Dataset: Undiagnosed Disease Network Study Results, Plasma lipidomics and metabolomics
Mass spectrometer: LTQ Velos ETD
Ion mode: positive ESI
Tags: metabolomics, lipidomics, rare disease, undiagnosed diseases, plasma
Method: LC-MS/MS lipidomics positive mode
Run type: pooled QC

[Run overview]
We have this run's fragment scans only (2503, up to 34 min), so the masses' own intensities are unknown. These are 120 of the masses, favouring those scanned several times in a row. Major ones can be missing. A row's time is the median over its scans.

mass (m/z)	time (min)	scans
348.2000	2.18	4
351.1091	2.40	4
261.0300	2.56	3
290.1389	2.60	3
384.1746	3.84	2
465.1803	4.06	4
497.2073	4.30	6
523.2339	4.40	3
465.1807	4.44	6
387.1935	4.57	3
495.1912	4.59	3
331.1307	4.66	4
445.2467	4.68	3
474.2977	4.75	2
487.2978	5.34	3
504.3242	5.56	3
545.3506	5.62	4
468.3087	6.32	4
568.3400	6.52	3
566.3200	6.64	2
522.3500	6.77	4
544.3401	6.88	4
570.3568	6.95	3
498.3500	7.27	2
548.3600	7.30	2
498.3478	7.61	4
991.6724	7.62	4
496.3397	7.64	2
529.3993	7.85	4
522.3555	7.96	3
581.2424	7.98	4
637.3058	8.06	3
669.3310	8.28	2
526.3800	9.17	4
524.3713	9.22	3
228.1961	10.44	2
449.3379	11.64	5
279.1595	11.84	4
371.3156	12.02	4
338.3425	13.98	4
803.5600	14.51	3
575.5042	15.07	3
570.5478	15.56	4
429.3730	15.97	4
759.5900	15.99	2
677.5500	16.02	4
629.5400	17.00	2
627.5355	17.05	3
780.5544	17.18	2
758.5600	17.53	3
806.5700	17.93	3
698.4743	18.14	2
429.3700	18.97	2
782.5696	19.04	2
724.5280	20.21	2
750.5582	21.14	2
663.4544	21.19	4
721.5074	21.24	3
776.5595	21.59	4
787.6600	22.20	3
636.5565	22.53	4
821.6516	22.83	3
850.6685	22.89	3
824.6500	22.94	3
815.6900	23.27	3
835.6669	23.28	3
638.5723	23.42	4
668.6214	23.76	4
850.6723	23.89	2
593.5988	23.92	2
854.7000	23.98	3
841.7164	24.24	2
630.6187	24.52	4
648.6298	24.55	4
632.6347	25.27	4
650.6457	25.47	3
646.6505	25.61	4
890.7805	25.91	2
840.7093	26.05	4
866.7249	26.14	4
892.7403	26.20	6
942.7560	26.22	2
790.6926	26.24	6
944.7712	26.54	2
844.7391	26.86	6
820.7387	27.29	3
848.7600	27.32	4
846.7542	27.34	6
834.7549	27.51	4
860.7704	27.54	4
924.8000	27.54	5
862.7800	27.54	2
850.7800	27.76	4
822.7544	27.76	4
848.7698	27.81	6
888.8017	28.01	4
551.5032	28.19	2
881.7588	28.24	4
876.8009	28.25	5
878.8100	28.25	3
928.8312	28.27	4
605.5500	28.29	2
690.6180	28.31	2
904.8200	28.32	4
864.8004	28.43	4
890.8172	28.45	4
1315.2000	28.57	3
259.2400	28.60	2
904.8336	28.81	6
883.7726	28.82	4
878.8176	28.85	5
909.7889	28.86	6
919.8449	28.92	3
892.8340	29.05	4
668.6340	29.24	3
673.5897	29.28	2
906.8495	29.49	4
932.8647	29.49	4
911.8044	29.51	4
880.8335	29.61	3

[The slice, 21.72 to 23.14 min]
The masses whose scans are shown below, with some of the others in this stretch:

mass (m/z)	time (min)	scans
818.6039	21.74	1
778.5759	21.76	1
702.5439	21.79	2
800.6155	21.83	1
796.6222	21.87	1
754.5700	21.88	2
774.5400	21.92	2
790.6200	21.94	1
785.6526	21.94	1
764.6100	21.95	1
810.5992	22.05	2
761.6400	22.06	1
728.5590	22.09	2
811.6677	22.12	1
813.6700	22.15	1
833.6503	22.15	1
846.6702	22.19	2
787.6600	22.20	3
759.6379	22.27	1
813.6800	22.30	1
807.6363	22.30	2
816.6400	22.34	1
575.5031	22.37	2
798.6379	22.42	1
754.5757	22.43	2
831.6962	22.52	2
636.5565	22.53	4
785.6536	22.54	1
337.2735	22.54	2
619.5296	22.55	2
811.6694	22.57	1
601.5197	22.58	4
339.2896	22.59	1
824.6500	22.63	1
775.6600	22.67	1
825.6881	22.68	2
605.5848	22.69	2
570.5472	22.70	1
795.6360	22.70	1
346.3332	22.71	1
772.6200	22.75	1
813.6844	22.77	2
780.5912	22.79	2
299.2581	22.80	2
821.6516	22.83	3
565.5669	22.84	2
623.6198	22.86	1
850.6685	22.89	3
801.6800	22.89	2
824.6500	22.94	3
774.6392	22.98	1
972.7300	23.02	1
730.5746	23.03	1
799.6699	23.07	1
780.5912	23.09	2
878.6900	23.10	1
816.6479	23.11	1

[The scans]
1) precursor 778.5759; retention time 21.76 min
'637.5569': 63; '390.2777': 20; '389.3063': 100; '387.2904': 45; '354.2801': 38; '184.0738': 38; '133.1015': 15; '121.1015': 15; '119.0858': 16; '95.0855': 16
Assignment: Composition C45H81NO7P+; not identified further.
Assigned peaks: 637.5569: C43H73O3+; 389.3063: C25H41O3+; 387.2904: C25H39O3+; 354.2801: C24H36NO+; 184.0738: C5H15NO4P+; 133.1015: C10H13+; 121.1015: C9H13+; 119.0858: C9H11+; 95.0855: C7H11+

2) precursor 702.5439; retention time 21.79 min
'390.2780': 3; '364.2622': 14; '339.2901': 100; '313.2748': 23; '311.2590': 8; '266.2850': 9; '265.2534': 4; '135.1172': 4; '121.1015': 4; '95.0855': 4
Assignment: Likely formula C39H76NO7P ([M+H]+, ion C39H77NO7P+). Likely class: Glycerophospholipids.
Assigned peaks: 339.2901: C21H39O3+; 313.2748: C19H37O3+; 311.2590: C19H35O3+; 266.2850: C18H36N+

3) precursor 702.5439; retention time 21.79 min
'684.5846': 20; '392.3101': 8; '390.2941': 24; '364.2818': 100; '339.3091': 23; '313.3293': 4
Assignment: Tentative composition C39H77NO7P+. This scan alone may not settle the call.

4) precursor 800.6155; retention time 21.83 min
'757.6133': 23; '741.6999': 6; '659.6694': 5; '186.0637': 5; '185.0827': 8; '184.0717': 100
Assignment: Composition C45H87NO8P+; not identified further. This scan alone may not settle the call.

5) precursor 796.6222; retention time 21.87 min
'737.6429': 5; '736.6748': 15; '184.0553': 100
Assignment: Tentative composition C46H87NO7P+. Some main peaks are unassigned, so the spectrum may be mixed.

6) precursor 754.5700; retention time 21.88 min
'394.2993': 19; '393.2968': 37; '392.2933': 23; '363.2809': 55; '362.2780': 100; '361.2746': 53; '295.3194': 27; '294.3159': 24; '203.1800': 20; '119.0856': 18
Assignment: Low-mass fragments fit 119.0856 C9H11+.

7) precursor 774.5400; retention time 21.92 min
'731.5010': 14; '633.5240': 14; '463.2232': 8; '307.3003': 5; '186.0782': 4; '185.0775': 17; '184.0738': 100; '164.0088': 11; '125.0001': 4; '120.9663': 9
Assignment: Tentative composition C43H78NNaO7P+. This scan alone may not settle the call.
Assigned peaks: 731.5010: C41H73NaO7P+ (C2H5N lost); 463.2232: C23H37NaO6P+; 307.3003: C21H39O+; 164.0088: C2H8NNaO4P+

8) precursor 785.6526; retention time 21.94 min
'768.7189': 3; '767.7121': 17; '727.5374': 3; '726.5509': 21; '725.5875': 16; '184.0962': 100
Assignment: Likely formula C45H89N2O6P ([M+H]+, ion C45H90N2O6P+).
Assigned peaks: 725.5875: C43H82O6P+ (C2H8N2 lost); 184.0962: C9H14NO3+

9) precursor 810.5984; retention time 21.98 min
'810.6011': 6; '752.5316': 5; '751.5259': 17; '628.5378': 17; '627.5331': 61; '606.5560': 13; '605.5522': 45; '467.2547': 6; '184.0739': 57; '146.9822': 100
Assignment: Composition C44H86NNaO8P+; not identified further. This scan alone may not settle the call.
Assigned peaks: 810.6011: C44H86NNaO8P+ precursor; 751.5259: C41H77NaO8P+ (C3H9N lost); 467.2547: C23H41NaO6P+; 146.9822: C2H5NaO4P+

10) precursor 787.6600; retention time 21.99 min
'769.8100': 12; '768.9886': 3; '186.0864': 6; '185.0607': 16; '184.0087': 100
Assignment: Tentative composition C45H90N2O6P+. The selected precursor is its M+2 isotope peak.

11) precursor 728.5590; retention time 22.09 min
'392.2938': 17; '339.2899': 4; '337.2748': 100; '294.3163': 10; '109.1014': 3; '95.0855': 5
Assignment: Composition C41H79NO7P+; not identified further. Likely class: Glycerophospholipids.
Assigned peaks: 337.2748: C21H37O3+; 294.3163: C20H40N+; 95.0855: C7H11+

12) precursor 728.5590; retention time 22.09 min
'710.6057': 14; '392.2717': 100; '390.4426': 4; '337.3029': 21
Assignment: Tentative composition C41H79NO7P+.

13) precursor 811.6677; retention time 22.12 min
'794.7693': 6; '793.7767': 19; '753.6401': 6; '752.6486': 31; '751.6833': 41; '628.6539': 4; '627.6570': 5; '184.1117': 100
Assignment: Tentatively the lipid SM 42:3;O2 (C47H91N2O6P, [M+H]+). This scan alone may not settle the call.
Assigned peaks: 184.1117: C13H14N+

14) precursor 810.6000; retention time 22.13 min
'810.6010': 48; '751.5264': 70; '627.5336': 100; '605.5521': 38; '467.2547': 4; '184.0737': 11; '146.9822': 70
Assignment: Tentative composition C44H86NNaO8P+. This scan alone may not settle the call.
Assigned peaks: 810.6010: C44H86NNaO8P+ precursor; 751.5264: C41H77NaO8P+ (C3H9N lost); 467.2547: C23H41NaO6P+; 146.9822: C2H5NaO4P+

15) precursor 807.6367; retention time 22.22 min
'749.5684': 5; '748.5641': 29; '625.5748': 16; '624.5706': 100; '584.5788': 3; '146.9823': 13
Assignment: Tentatively the lipid SM 40:2;O2 (C45H89N2O6P, [M+Na]+).
Assigned peaks: 748.5641: C42H80NNaO6P+ (C3H9N lost); 146.9823: C2H5NaO4P+

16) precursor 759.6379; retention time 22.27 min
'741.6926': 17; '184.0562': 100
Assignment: Tentative composition C43H88N2O6P+. This scan alone may not settle the call. Some main peaks are unassigned, so the spectrum may be mixed.

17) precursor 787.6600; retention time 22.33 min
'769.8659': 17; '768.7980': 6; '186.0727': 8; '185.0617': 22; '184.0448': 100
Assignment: Tentatively the lipid SM 40:2;O2 (C45H89N2O6P, [M+H]+). The selected precursor is its M+2 isotope peak.

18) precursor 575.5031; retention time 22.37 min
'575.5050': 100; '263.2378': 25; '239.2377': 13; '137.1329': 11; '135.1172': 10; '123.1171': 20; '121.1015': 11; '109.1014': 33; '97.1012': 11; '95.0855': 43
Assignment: Composition C37H67O4+; not identified further.
Assigned peaks: 575.5050: C37H67O4+ precursor; 263.2378: C18H31O+; 239.2377: C16H31O+; 137.1329: C10H17+; 135.1172: C10H15+; 123.1171: C9H15+; 121.1015: C9H13+; 109.1014: C8H13+; 97.1012: C7H13+; 95.0855: C7H11+

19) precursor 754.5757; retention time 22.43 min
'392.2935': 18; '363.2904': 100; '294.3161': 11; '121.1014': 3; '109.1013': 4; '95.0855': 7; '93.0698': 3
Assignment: Composition C43H81NO7P+; not identified further.
Assigned peaks: 363.2904: C23H39O3+; 294.3161: C20H40N+; 95.0855: C7H11+

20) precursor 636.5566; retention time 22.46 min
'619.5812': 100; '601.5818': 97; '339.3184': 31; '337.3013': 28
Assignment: Likely inorganic or metal-containing ion.

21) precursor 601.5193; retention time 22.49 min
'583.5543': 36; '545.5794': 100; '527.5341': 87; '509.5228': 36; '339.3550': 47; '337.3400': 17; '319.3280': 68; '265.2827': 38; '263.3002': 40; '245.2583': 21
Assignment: Tentative composition C39H69O4+. This scan alone may not settle the call.

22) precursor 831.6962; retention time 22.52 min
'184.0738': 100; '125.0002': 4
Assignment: Likely formula C47H95N2O7P ([M+H]+, ion C47H96N2O7P+).
Assigned peaks: 184.0738: C5H15NO4P+; 125.0002: C2H6O4P+

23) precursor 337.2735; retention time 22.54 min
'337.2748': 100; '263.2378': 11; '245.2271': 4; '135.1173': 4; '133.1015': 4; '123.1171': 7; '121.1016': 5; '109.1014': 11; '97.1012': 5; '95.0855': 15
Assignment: Composition C21H37O3+; not identified further.
Assigned peaks: 337.2748: C21H37O3+ precursor; 263.2378: C18H31O+ (C3H6O2 lost); 245.2271: C18H29+ (C3H8O3 lost); 135.1173: C10H15+; 133.1015: C10H13+; 123.1171: C9H15+; 121.1016: C9H13+; 109.1014: C8H13+; 97.1012: C7H13+; 95.0855: C7H11+

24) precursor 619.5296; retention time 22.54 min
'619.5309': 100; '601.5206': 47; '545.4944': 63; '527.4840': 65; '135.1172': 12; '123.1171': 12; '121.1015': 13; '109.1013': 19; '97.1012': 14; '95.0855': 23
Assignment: Likely formula C39H70O5 ([M+H]+, ion C39H71O5+).
Assigned peaks: 619.5309: C39H71O5+ precursor; 601.5206: C39H69O4+ (H2O lost); 545.4944: C36H65O3+ (C3H6O2 lost); 527.4840: C36H63O2+ (C3H8O3 lost); 135.1172: C10H15+; 123.1171: C9H15+; 121.1015: C9H13+; 109.1013: C8H13+; 97.1012: C7H13+; 95.0855: C7H11+

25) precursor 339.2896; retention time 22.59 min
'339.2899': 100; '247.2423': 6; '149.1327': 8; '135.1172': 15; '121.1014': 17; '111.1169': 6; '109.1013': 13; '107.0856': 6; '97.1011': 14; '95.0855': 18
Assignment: Composition C21H39O3+; not identified further.
Assigned peaks: 339.2899: C21H39O3+ precursor; 247.2423: C18H31+ (C3H8O3 lost); 149.1327: C11H17+; 135.1172: C10H15+; 121.1014: C9H13+; 111.1169: C8H15+; 109.1013: C8H13+; 107.0856: C8H11+; 97.1011: C7H13+; 95.0855: C7H11+

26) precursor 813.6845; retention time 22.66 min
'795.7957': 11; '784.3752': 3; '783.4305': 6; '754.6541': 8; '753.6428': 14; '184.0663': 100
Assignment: Tentative composition C47H94N2O6P+. This scan alone may not settle the call.

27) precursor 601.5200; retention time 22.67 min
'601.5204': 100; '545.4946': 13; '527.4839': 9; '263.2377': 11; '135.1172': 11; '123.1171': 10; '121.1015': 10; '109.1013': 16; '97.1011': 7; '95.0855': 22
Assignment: Tentative composition C39H69O4+.
Assigned peaks: 601.5204: C39H69O4+ precursor; 545.4946: C36H65O3+ (C3H4O lost); 527.4839: C36H63O2+ (C3H6O2 lost); 263.2377: C18H31O+; 135.1172: C10H15+; 123.1171: C9H15+; 121.1015: C9H13+; 109.1013: C8H13+; 97.1011: C7H13+; 95.0855: C7H11+

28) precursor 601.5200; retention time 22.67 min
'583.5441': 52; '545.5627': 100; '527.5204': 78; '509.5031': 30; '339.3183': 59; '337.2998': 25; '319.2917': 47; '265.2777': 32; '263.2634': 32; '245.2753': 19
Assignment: Tentative composition C39H69O4+. This scan alone may not settle the call.

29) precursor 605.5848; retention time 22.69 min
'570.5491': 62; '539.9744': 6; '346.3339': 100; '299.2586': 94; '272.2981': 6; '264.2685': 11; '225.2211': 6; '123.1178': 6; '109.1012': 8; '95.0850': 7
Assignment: Neutral losses: H2O + NH3 to 570.5491. Low-mass fragments fit 123.1178 C9H15+, 109.1012 C8H13+, 95.0850 C7H11+.

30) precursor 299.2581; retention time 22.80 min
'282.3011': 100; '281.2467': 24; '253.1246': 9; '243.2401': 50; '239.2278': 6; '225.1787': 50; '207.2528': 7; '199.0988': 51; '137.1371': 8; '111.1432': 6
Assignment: Likely formula C18H34O3 ([M+H]+, ion C18H35O3+).

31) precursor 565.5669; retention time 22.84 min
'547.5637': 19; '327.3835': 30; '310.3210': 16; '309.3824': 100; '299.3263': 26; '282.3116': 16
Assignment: Tentative composition C36H73N2O2+. This scan alone may not settle the call. Some main peaks are unassigned, so the spectrum may be mixed.

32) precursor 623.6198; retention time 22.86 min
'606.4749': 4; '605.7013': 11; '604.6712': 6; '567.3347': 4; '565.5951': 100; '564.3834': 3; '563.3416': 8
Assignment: Likely inorganic or metal-containing ion. This scan alone may not settle the call.

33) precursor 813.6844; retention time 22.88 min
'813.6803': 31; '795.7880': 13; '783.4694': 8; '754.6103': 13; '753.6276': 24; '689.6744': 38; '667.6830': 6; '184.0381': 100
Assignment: Likely formula C47H93N2O6P ([M+H]+, ion C47H94N2O6P+).
Assigned peaks: 813.6803: C47H94N2O6P+ precursor; 754.6103: C44H85NO6P+ (C3H9N lost); 753.6276: C44H86N2O5P+ (C3H8O lost); 184.0381: C4H11NO5P+

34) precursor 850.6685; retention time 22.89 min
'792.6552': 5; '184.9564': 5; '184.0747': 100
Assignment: [M+H]+ of PC O-42:5, C50H92NO7P (rule-based lipid annotation). Sum composition; the individual chains are not resolved.

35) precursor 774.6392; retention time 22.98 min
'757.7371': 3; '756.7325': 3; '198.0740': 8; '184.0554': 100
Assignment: Tentative composition C44H89NO7P+. This scan alone may not settle the call. Some main peaks are unassigned, so the spectrum may be mixed.

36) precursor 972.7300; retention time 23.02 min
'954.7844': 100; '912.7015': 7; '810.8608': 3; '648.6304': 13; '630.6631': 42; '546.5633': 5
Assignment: Tentative composition C54H102NO13+. Some main peaks are unassigned, so the spectrum may be mixed.

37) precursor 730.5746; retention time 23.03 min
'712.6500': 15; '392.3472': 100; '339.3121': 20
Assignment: Composition C41H81NO7P+; not identified further. This scan alone may not settle the call.

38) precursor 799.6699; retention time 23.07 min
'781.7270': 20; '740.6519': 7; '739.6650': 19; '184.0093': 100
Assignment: Composition C46H92N2O6P+; not identified further. This scan alone may not settle the call. Some main peaks are unassigned, so the spectrum may be mixed.

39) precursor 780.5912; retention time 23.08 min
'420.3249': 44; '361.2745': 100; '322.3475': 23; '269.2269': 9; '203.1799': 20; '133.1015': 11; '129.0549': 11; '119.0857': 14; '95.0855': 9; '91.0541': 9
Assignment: Composition C45H83NO7P+; not identified further.
Assigned peaks: 361.2745: C23H37O3+; 322.3475: C22H44N+; 269.2269: C20H29+; 203.1799: C15H23+; 133.1015: C10H13+; 129.0549: C6H9O3+; 119.0857: C9H11+; 95.0855: C7H11+; 91.0541: C7H7+

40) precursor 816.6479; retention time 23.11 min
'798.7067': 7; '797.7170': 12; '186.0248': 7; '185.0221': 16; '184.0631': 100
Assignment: Tentative composition C46H91NO8P+.

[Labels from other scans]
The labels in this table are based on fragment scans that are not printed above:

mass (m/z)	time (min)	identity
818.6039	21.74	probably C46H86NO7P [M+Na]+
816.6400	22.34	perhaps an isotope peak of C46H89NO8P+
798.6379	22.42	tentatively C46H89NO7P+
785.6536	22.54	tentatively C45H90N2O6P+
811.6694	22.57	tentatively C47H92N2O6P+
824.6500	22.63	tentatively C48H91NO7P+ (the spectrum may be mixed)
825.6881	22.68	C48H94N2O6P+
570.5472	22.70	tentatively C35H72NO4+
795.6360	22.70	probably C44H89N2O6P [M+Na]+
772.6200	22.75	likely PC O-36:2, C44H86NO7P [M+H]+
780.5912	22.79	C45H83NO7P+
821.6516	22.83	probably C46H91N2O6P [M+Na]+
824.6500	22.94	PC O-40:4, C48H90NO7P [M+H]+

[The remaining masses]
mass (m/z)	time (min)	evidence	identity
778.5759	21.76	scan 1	C45H81NO7P+
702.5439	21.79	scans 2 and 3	probably C39H76NO7P [M+H]+
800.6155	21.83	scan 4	probably C45H87NO8P+
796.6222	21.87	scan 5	tentatively C46H87NO7P+ (the spectrum may be mixed)
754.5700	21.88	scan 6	unassigned
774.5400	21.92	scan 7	tentatively C43H78NNaO7P+
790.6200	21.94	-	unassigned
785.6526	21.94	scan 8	probably C45H89N2O6P [M+H]+
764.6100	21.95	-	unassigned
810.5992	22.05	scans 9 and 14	probably C44H86NNaO8P+
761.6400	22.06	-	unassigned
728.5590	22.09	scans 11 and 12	C41H79NO7P+
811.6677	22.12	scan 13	tentatively SM 42:3;O2, C47H91N2O6P [M+H]+
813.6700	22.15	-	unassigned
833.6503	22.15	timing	probably [M+Na]+ of the molecule that gives 811.6677 (tentatively SM 42:3;O2)
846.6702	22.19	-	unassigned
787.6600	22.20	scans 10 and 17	perhaps an isotope peak of C45H90N2O6P+
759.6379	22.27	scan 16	tentatively C43H88N2O6P+ (the spectrum may be mixed)
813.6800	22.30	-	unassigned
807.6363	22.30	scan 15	tentatively SM 40:2;O2, C45H89N2O6P [M+Na]+
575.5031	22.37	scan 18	C37H67O4+
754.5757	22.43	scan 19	C43H81NO7P+
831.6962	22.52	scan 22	probably C47H95N2O7P [M+H]+
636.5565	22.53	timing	probably [M+NH4]+ of the molecule that gives 619.5296 (C39H70O5)
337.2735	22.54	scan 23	C21H37O3+
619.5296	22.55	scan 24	probably C39H70O5 [M+H]+
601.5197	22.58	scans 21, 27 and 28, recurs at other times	tentatively C39H69O4+ (perhaps background, or a peak's tail)
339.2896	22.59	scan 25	C21H39O3+
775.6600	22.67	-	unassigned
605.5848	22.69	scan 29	unassigned
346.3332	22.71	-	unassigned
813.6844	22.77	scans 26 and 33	probably C47H93N2O6P [M+H]+
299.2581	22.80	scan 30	probably C18H34O3 [M+H]+
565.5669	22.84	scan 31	tentatively C36H73N2O2+ (the spectrum may be mixed)
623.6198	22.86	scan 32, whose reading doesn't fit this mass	unassigned
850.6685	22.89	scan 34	PC O-42:5, C50H92NO7P [M+H]+
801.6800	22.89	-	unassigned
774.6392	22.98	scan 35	tentatively C44H89NO7P+ (the spectrum may be mixed)
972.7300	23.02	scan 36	tentatively C54H102NO13+ (the spectrum may be mixed)
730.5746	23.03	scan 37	probably C41H81NO7P+
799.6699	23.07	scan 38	probably C46H92N2O6P+ (the spectrum may be mixed)
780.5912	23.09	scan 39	C45H83NO7P+
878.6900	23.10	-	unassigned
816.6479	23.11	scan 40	tentatively C46H91NO8P+

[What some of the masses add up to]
- At 22.12 min, 2 masses probably come from one molecule, tentatively SM 42:3;O2 (C47H91N2O6P): 811.6677 [M+H]+ and 833.6503 [M+Na]+.
- At 22.55 min, 2 masses probably come from one molecule, C39H70O5: 619.5296 [M+H]+ and 636.5565 [M+NH4]+.